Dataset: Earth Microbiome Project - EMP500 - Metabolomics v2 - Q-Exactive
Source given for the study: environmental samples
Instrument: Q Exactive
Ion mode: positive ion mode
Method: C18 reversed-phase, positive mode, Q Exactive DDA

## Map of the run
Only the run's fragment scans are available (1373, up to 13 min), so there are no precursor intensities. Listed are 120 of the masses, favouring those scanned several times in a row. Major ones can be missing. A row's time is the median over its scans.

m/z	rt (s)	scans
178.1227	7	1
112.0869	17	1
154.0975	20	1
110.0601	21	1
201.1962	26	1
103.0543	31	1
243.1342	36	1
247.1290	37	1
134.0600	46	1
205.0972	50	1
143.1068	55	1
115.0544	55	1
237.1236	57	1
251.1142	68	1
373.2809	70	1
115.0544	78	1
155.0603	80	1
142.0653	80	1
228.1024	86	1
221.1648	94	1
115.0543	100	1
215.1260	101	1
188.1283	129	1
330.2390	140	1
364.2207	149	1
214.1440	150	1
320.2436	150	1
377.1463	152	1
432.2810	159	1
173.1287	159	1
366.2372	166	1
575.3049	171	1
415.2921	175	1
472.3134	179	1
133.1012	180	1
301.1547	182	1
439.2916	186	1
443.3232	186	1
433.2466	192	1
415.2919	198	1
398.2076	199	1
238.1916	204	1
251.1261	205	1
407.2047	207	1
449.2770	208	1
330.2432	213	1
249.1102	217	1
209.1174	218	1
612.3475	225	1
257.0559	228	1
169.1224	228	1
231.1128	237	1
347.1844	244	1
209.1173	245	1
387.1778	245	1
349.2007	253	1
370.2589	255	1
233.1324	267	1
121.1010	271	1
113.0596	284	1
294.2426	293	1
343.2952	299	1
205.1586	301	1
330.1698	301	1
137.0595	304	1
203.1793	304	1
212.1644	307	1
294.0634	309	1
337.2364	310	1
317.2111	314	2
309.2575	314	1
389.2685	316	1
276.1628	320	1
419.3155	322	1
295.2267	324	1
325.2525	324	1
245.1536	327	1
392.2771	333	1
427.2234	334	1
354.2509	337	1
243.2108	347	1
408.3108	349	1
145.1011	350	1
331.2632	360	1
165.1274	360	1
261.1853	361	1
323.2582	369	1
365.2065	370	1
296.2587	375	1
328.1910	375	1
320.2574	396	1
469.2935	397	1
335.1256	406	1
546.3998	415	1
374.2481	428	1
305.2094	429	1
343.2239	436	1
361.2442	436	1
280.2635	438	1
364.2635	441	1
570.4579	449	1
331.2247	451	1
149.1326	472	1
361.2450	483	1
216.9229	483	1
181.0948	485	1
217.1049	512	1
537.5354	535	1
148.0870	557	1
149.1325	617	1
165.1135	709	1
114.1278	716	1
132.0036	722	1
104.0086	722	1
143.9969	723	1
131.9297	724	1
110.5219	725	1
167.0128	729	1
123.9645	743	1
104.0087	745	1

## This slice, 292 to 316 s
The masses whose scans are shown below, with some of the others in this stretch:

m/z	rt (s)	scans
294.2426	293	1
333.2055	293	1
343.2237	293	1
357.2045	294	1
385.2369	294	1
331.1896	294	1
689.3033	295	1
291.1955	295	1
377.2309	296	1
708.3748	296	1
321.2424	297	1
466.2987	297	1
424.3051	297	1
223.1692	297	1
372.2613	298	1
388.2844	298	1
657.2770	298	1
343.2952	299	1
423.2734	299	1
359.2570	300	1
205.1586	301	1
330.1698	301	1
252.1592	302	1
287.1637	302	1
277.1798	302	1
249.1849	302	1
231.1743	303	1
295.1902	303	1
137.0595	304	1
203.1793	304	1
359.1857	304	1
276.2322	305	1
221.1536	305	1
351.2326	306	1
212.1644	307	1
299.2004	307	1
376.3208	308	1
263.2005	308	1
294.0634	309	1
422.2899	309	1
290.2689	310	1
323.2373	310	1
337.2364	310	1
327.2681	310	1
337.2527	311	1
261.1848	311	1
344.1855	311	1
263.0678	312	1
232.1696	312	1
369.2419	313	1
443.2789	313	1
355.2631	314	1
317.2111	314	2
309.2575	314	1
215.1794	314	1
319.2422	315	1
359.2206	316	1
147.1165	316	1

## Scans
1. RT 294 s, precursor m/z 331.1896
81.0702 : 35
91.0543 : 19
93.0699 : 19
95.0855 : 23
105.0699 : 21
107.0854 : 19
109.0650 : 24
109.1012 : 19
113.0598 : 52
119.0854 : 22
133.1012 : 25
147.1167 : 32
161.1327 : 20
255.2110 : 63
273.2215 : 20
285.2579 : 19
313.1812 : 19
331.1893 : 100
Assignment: Likely formula C18H28O4 ([M+Na]+, ion C18H28NaO4+). Estimated probability 0.74.
Peaks: 81.0702 C6H9+; 91.0543 C7H7+; 93.0699 C7H9+; 95.0855 C7H11+; 105.0699 C8H9+; 107.0854 C8H11+; 109.0650 C7H9O+; 109.1012 C8H13+; 113.0598 C6H9O2+; 119.0854 C9H11+; 133.1012 C10H13+; 147.1167 C11H15+; 161.1327 C12H17+; 331.1893 C18H28NaO4+ (precursor)

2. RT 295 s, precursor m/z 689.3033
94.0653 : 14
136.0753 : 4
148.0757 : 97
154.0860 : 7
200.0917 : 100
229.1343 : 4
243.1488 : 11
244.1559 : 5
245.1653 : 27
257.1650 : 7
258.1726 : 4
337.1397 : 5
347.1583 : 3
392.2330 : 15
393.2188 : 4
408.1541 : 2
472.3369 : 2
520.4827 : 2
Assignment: Small ions: 154.0860 C8H12NO2+, 94.0653 C6H8N+.

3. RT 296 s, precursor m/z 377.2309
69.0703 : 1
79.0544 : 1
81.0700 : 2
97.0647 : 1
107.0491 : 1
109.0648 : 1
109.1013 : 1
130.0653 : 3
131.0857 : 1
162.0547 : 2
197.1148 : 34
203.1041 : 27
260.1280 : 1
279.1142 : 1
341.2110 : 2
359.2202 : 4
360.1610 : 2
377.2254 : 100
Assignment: Losses from the precursor: H2O to 359.2202. Small ions: 130.0653 C9H8N+.

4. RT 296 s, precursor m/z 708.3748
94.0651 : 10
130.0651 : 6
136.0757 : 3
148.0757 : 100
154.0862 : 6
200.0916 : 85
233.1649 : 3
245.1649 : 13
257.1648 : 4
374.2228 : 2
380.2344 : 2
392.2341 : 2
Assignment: Small ions: 154.0862 C8H12NO2+, 130.0651 C9H8N+, 94.0651 C6H8N+.

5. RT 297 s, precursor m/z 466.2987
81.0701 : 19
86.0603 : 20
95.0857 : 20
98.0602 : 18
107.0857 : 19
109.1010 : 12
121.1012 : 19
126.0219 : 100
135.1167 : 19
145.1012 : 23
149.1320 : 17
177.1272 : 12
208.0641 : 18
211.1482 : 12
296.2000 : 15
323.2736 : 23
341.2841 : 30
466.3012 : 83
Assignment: Ion formula C26H44NO4S+; adduct and structure open. Estimated probability 1.00. Likely class: Steroids and steroid derivatives.
Peaks: 81.0701 C6H9+; 86.0603 C4H8NO+; 95.0857 C7H11+; 98.0602 C5H8NO+; 107.0857 C8H11+; 109.1010 C8H13+; 121.1012 C9H13+; 126.0219 C2H8NO3S+; 135.1167 C10H15+; 145.1012 C11H13+; 149.1320 C11H17+; 177.1272 C12H17O+; 208.0641 C7H14NO4S+; 211.1482 C16H19+; 323.2736 C24H35+; 341.2841 C24H37O+; 466.3012 C26H44NO4S+ (precursor)

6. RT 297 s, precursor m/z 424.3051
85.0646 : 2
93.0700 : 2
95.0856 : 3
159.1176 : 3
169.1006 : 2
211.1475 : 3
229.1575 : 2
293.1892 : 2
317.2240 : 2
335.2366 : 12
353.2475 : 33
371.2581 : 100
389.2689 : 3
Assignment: [M+NH4]+ of C24H38O5; best candidate, uncertain: 3-Dehydrocholic acid, CC(CCC(=O)O)C1CCC2C3C(O)CC4CC(=O)CCC4(C)C3CC(O)C12C. Estimated probability 0.67. Likely class: Steroids and steroid derivatives.
Structure candidates for C24H38O5 [M+NH4]+, most likely first: 3-Dehydrocholic acid, CC(CCC(=O)O)C1CCC2C3C(O)CC4CC(=O)CCC4(C)C3CC(O)C12C, p=0.67; other, p=0.33
Peaks: 335.2366 C24H31O+; 353.2475 C24H33O2+; 371.2581 C24H35O3+

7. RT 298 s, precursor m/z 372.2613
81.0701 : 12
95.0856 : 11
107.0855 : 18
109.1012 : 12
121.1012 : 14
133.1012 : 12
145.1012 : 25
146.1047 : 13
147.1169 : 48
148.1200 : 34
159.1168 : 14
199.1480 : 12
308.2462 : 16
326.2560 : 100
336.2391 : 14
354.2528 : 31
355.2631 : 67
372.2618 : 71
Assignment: Ion formula probably C24H35O3+. The selected precursor is its M+1 isotope peak.

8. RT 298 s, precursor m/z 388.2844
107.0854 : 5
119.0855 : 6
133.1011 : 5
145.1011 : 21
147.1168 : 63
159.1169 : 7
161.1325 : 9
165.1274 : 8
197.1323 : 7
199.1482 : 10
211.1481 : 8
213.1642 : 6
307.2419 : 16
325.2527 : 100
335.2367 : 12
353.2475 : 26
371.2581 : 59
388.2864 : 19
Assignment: Ion formula C24H38NO3+; adduct and structure open. Estimated probability 1.00. Likely class: Steroids and steroid derivatives.
Peaks: 107.0854 C8H11+; 119.0855 C9H11+; 133.1011 C10H13+; 145.1011 C11H13+; 147.1168 C11H15+; 159.1169 C12H15+; 161.1325 C12H17+; 165.1274 C11H17O+; 197.1323 C15H17+; 199.1482 C15H19+; 211.1481 C16H19+; 213.1642 C16H21+; 307.2419 C23H31+; 325.2527 C23H33O+; 335.2367 C24H31O+; 353.2475 C24H33O2+; 371.2581 C24H35O3+; 388.2864 C24H38NO3+ (precursor)

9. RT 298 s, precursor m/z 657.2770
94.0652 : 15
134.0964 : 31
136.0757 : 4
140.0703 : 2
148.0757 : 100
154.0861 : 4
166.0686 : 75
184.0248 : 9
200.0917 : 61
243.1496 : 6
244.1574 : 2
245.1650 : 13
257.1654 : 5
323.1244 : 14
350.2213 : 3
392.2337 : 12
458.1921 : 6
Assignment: Small ions: 134.0964 C9H12N+, 94.0652 C6H8N+.

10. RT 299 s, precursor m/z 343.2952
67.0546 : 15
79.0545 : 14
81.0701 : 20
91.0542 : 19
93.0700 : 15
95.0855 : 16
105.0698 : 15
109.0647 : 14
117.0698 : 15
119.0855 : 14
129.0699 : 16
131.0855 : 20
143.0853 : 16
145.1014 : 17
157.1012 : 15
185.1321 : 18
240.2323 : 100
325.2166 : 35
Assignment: Ion formula probably C19H39N2O3+. Estimated probability 0.80.
Peaks: 67.0546 C5H7+; 79.0545 C6H7+; 81.0701 C6H9+; 91.0542 C7H7+; 93.0700 C7H9+; 95.0855 C7H11+; 105.0698 C8H9+; 109.0647 C7H9O+; 117.0698 C9H9+; 119.0855 C9H11+; 129.0699 C10H9+; 131.0855 C10H11+; 143.0853 C11H11+; 145.1014 C11H13+; 157.1012 C12H13+; 185.1321 C14H17+; 240.2323 C15H30NO+

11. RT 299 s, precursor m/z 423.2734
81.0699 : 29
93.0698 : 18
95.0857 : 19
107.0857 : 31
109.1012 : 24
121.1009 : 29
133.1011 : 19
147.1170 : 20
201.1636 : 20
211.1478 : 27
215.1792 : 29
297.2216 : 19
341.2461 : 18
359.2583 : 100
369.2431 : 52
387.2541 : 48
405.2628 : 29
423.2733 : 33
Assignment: Ion formula probably C24H39O6+. Estimated probability 0.70.
Structure candidates for C24H38O6 [M+H]+, most likely first: CC(CCC(=O)O)C1CCC(C2CCC3CCCCC3(C)C2C(=O)O)C1(C)C(=O)O, p=0.07; CC12CCC(O)CC1CCC1C2CC(O)C2(C)C(CCC(C(=O)O)C(=O)O)CCC12, p=0.03; other, p=0.90
Peaks: 81.0699 C6H9+; 93.0698 C7H9+; 95.0857 C7H11+; 107.0857 C8H11+; 109.1012 C8H13+; 121.1009 C9H13+; 133.1011 C10H13+; 147.1170 C11H15+; 201.1636 C15H21+; 211.1478 C16H19+; 215.1792 C16H23+; 297.2216 C21H29O+; 359.2583 C23H35O3+; 369.2431 C24H33O3+; 387.2541 C24H35O4+; 405.2628 C24H37O5+; 423.2733 C24H39O6+ (precursor)

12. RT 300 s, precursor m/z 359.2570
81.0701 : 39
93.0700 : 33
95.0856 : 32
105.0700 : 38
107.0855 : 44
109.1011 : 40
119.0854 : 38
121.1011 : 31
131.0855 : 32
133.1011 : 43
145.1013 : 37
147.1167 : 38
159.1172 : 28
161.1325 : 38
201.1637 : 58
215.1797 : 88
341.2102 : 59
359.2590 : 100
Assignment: Ion formula probably C23H35O3+. Estimated probability 0.73.
Peaks: 81.0701 C6H9+; 93.0700 C7H9+; 95.0856 C7H11+; 105.0700 C8H9+; 107.0855 C8H11+; 109.1011 C8H13+; 119.0854 C9H11+; 121.1011 C9H13+; 131.0855 C10H11+; 133.1011 C10H13+; 145.1013 C11H13+; 147.1167 C11H15+; 159.1172 C12H15+; 161.1325 C12H17+; 201.1637 C15H21+; 215.1797 C16H23+; 359.2590 C23H35O3+ (precursor)

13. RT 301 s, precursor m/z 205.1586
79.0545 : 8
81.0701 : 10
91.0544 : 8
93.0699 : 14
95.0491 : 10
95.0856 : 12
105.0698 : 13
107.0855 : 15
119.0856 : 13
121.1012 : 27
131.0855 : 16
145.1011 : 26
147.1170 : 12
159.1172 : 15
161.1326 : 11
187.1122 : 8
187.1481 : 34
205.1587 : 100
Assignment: Ion formula C14H21O+; adduct and structure open. Estimated probability 1.00.
Peaks: 79.0545 C6H7+; 81.0701 C6H9+; 91.0544 C7H7+; 93.0699 C7H9+; 95.0491 C6H7O+; 95.0856 C7H11+; 105.0698 C8H9+; 107.0855 C8H11+; 119.0856 C9H11+; 121.1012 C9H13+; 131.0855 C10H11+; 145.1011 C11H13+; 147.1170 C11H15+; 159.1172 C12H15+; 161.1326 C12H17+; 187.1481 C14H19+; 205.1587 C14H21O+ (precursor)

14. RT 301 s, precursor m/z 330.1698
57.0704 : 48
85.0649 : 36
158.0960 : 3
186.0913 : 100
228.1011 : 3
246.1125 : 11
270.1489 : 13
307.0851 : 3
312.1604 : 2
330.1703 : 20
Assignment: Likely formula C19H23NO4 ([M+H]+, ion C19H24NO4+). Estimated probability 0.93.
Structure candidates for C19H23NO4 [M+H]+, most likely first: COc1ccc(-c2ccc(CCC(=O)O)n2CC2CCCO2)cc1, p=0.43; other, p=0.57
Peaks: 57.0704 C4H9+; 85.0649 C5H9O+; 186.0913 C12H12NO+; 246.1125 C14H16NO3+; 270.1489 C17H20NO2+; 330.1703 C19H24NO4+ (precursor)

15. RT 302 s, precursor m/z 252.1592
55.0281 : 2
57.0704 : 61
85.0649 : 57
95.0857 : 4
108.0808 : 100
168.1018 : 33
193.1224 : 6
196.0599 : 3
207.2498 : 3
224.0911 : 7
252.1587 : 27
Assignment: Likely formula C14H21NO3 ([M+H]+, ion C14H22NO3+). Estimated probability 0.80.
Peaks: 57.0704 C4H9+; 85.0649 C5H9O+; 108.0808 C7H10N+; 168.1018 C9H14NO2+; 193.1224 C12H17O2+; 252.1587 C14H22NO3+ (precursor)

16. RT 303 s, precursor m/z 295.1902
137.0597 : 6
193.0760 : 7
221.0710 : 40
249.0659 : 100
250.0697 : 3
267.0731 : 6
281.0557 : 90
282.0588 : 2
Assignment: Ion formula C17H27O4+; adduct and structure open. This scan alone may not settle the call. Some main peaks are unassigned, so the spectrum may be mixed.

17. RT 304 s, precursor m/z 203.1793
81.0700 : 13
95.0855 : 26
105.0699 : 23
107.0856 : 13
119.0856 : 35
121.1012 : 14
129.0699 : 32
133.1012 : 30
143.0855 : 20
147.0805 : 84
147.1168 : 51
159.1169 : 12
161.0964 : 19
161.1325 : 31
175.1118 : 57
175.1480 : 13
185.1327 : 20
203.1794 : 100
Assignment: Ion formula C15H23+; adduct and structure open. Estimated probability 0.99.
Peaks: 81.0700 C6H9+; 95.0855 C7H11+; 105.0699 C8H9+; 107.0856 C8H11+; 119.0856 C9H11+; 121.1012 C9H13+; 133.1012 C10H13+; 147.1168 C11H15+; 159.1169 C12H15+; 161.1325 C12H17+; 175.1480 C13H19+; 203.1794 C15H23+ (precursor)

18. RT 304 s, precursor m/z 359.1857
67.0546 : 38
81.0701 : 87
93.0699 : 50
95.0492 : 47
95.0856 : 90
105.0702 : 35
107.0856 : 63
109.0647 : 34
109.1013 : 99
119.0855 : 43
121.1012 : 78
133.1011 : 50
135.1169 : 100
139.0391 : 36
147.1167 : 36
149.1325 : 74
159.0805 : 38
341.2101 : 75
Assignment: Ion formula probably C21H27O5+. Estimated probability 0.89.
Peaks: 67.0546 C5H7+; 81.0701 C6H9+; 93.0699 C7H9+; 95.0492 C6H7O+; 95.0856 C7H11+; 105.0702 C8H9+; 107.0856 C8H11+; 109.0647 C7H9O+; 109.1013 C8H13+; 119.0855 C9H11+; 121.1012 C9H13+; 133.1011 C10H13+; 135.1169 C10H15+; 139.0391 C7H7O3+; 147.1167 C11H15+; 149.1325 C11H17+; 159.0805 C11H11O+

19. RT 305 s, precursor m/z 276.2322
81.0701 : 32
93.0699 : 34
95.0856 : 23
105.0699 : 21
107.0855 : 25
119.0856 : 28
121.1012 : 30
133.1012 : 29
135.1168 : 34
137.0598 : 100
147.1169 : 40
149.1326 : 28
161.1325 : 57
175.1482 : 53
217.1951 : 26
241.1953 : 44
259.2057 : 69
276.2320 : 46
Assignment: Ion formula C18H30NO+; adduct and structure open. Estimated probability 0.98.
Peaks: 81.0701 C6H9+; 93.0699 C7H9+; 95.0856 C7H11+; 105.0699 C8H9+; 107.0855 C8H11+; 119.0856 C9H11+; 121.1012 C9H13+; 133.1012 C10H13+; 135.1168 C10H15+; 147.1169 C11H15+; 149.1326 C11H17+; 161.1325 C12H17+; 175.1482 C13H19+; 217.1951 C16H25+; 241.1953 C18H25+; 259.2057 C18H27O+; 276.2320 C18H30NO+ (precursor)

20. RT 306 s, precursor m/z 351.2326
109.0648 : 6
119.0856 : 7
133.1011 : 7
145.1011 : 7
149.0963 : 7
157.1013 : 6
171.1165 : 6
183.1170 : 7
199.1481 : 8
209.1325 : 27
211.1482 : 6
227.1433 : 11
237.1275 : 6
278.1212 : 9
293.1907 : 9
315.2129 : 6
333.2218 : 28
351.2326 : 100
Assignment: Ion formula probably C24H31O2+. Estimated probability 0.54.
Peaks: 109.0648 C7H9O+; 119.0856 C9H11+; 133.1011 C10H13+; 145.1011 C11H13+; 149.0963 C10H13O+; 157.1013 C12H13+; 171.1165 C13H15+; 183.1170 C14H15+; 199.1481 C15H19+; 209.1325 C16H17+; 211.1482 C16H19+; 227.1433 C16H19O+; 237.1275 C17H17O+; 293.1907 C21H25O+; 333.2218 C24H29O+; 351.2326 C24H31O2+ (precursor)

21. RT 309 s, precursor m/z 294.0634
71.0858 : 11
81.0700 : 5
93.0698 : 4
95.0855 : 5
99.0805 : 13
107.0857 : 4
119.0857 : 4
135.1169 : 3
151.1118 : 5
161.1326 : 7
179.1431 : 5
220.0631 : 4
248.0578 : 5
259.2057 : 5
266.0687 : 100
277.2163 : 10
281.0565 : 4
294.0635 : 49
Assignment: Ranked ion formulas (unconfirmed): C10H16NO7S+ 0.42. Losses from the precursor: CO to 266.0687. Small ions: 99.0805 C6H11O+, 81.0700 C6H9+, 71.0858 C5H11+.

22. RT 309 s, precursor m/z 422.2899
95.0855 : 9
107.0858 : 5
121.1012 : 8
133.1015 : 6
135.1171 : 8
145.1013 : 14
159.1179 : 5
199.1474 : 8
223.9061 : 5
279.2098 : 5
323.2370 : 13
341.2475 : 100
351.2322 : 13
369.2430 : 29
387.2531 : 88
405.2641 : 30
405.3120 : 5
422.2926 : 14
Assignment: Likely formula C24H36O5 ([M+NH4]+, ion C24H40NO5+). Estimated probability 0.90.
Peaks: 95.0855 C7H11+; 107.0858 C8H11+; 121.1012 C9H13+; 133.1015 C10H13+; 135.1171 C10H15+; 145.1013 C11H13+; 159.1179 C12H15+; 199.1474 C15H19+; 323.2370 C23H31O+; 341.2475 C23H33O2+; 351.2322 C24H31O2+; 369.2430 C24H33O3+; 387.2531 C24H35O4+; 405.2641 C24H37O5+; 422.2926 C24H40NO5+ (precursor)

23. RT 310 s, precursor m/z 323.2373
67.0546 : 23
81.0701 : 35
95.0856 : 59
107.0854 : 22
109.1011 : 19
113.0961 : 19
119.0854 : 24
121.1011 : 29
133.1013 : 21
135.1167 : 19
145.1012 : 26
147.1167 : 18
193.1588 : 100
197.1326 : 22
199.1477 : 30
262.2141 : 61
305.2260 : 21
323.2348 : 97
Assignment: Ion formula probably C23H31O+. Estimated probability 0.54.
Structure candidates for C23H32O2 [M+H-H2O]+, most likely first: C#CC1(OC(C)=O)CCC2C3CCC4CC=CCC4(C)C3CCC21C, p=0.16; other, p=0.84
Peaks: 67.0546 C5H7+; 81.0701 C6H9+; 95.0856 C7H11+; 107.0854 C8H11+; 109.1011 C8H13+; 113.0961 C7H13O+; 119.0854 C9H11+; 121.1011 C9H13+; 133.1013 C10H13+; 135.1167 C10H15+; 145.1012 C11H13+; 147.1167 C11H15+; 193.1588 C13H21O+; 197.1326 C15H17+; 199.1477 C15H19+; 305.2260 C23H29+; 323.2348 C23H31O+ (precursor)

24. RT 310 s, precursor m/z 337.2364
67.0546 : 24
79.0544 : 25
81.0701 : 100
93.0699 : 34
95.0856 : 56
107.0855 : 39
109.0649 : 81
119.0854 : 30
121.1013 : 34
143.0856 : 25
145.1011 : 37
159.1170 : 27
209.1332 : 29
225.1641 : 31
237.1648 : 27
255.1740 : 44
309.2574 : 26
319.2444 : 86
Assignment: Ion formula probably C20H33O4+. Estimated probability 0.72.
Peaks: 67.0546 C5H7+; 79.0544 C6H7+; 81.0701 C6H9+; 93.0699 C7H9+; 95.0856 C7H11+; 107.0855 C8H11+; 109.0649 C7H9O+; 119.0854 C9H11+; 121.1013 C9H13+; 143.0856 C11H11+; 145.1011 C11H13+; 159.1170 C12H15+; 225.1641 C17H21+; 237.1648 C18H21+; 255.1740 C18H23O+

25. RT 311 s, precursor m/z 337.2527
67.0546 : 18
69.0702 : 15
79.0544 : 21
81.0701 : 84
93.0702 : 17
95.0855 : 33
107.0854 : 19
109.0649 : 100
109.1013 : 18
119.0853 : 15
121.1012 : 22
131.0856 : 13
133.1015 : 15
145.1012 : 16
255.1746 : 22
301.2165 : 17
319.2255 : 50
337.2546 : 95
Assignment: Ion formula probably C24H33O+. This scan alone may not settle the call. Estimated probability 0.88.
Peaks: 67.0546 C5H7+; 69.0702 C5H9+; 79.0544 C6H7+; 81.0701 C6H9+; 93.0702 C7H9+; 95.0855 C7H11+; 107.0854 C8H11+; 109.0649 C7H9O+; 109.1013 C8H13+; 119.0853 C9H11+; 121.1012 C9H13+; 131.0856 C10H11+; 133.1015 C10H13+; 145.1012 C11H13+; 255.1746 C18H23O+; 337.2546 C24H33O+ (precursor)

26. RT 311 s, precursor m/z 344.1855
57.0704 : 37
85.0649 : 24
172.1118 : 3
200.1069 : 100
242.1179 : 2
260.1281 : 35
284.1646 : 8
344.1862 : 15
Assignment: Ion formula C20H26NO4+; adduct and structure open. Estimated probability 0.97.
Peaks: 57.0704 C4H9+; 85.0649 C5H9O+; 200.1069 C13H14NO+; 260.1281 C15H18NO3+; 284.1646 C18H22NO2+; 344.1862 C20H26NO4+ (precursor)

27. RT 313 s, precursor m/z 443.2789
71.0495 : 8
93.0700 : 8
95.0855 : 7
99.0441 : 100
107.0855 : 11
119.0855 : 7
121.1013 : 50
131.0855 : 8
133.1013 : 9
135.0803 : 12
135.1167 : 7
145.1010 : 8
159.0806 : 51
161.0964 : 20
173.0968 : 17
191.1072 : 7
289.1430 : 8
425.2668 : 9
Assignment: Ion formula probably C27H39O5+. Estimated probability 0.80.
Peaks: 71.0495 C4H7O+; 93.0700 C7H9+; 95.0855 C7H11+; 99.0441 C5H7O2+; 107.0855 C8H11+; 119.0855 C9H11+; 121.1013 C9H13+; 131.0855 C10H11+; 133.1013 C10H13+; 135.0803 C9H11O+; 135.1167 C10H15+; 145.1010 C11H13+; 159.0806 C11H11O+; 161.0964 C11H13O+; 173.0968 C12H13O+; 191.1072 C12H15O2+; 289.1430 C17H21O4+

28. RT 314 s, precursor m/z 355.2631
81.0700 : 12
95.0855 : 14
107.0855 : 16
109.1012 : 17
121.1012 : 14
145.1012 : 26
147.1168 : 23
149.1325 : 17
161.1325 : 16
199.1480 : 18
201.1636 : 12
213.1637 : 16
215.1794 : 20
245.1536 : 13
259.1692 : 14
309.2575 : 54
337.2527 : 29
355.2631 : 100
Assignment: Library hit: 12-Ketolithocholic acid; C24H38O4; [M+H-2H2O]+; CC(CCC(=O)O)C1CCC2C3CCC4CC(O)CCC4(C)C3CC(=O)C12C. (Steroids and steroid derivatives).
Peaks: 95.0855 C7H11+; 107.0855 C8H11+; 109.1012 C8H13+; 121.1012 C9H13+; 145.1012 C11H13+; 147.1168 C11H15+; 149.1325 C11H17+; 161.1325 C12H17+; 199.1480 C15H19+; 201.1636 C15H21+; 213.1637 C16H21+; 215.1794 C16H23+; 245.1536 C16H21O2+; 259.1692 C17H23O2+; 309.2575 C23H33+; 337.2527 C24H33O+; 355.2631 C24H35O2+ (precursor)

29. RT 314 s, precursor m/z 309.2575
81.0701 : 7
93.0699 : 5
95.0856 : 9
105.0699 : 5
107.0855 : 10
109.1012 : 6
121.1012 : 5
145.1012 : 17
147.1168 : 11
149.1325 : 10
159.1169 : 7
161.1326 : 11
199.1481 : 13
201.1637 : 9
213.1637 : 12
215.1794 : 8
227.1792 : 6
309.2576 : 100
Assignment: Ion formula C23H33+; adduct and structure open. This ion alone may not settle the call. Estimated probability 0.95.
Peaks: 81.0701 C6H9+; 93.0699 C7H9+; 95.0856 C7H11+; 105.0699 C8H9+; 107.0855 C8H11+; 109.1012 C8H13+; 121.1012 C9H13+; 145.1012 C11H13+; 147.1168 C11H15+; 149.1325 C11H17+; 159.1169 C12H15+; 161.1326 C12H17+; 199.1481 C15H19+; 201.1637 C15H21+; 213.1637 C16H21+; 215.1794 C16H23+; 227.1792 C17H23+; 309.2576 C23H33+ (precursor)

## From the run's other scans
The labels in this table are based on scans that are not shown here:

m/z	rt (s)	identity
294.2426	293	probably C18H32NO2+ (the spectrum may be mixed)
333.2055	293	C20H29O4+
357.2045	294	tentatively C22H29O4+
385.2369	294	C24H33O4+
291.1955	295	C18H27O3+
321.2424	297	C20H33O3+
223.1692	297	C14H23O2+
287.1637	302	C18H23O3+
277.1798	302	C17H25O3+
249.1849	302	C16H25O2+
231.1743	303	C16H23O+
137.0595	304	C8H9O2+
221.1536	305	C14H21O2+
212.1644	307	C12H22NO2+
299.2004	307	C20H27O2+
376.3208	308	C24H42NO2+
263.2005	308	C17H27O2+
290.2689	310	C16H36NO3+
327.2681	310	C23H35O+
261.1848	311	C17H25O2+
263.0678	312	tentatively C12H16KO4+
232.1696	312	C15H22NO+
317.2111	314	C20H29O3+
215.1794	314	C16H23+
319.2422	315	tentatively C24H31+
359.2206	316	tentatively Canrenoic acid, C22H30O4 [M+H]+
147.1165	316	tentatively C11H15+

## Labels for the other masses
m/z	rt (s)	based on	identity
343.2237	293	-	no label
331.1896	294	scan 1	probably C18H28O4 [M+Na]+
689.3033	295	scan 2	no label
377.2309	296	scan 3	no label
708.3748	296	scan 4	no label
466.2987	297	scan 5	C26H44NO4S+
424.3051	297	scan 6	tentatively 3-Dehydrocholic acid, C24H38O5 [M+NH4]+
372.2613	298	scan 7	perhaps an isotope peak of C24H35O3+
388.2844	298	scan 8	C24H38NO3+
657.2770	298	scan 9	no label
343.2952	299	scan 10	tentatively C19H39N2O3+
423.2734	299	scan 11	tentatively C24H39O6+
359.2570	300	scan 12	tentatively C23H35O3+
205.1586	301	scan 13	C14H21O+
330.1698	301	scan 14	probably C19H23NO4 [M+H]+
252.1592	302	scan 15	probably C14H21NO3 [M+H]+
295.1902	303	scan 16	probably C17H27O4+ (the spectrum may be mixed)
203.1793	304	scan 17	C15H23+
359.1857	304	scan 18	tentatively C21H27O5+
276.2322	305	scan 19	C18H30NO+
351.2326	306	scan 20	tentatively C24H31O2+
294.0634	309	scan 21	no label
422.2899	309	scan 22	probably C24H36O5 [M+NH4]+
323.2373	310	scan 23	tentatively C23H31O+
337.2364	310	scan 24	tentatively C20H33O4+
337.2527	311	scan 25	tentatively C24H33O+
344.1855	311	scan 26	C20H26NO4+
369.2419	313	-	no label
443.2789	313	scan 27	tentatively C27H39O5+
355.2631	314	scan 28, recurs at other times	putatively 12-Ketolithocholic acid, C24H38O4 [M+H-2H2O]+ (perhaps background, or a peak's tail)
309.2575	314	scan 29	probably C23H33+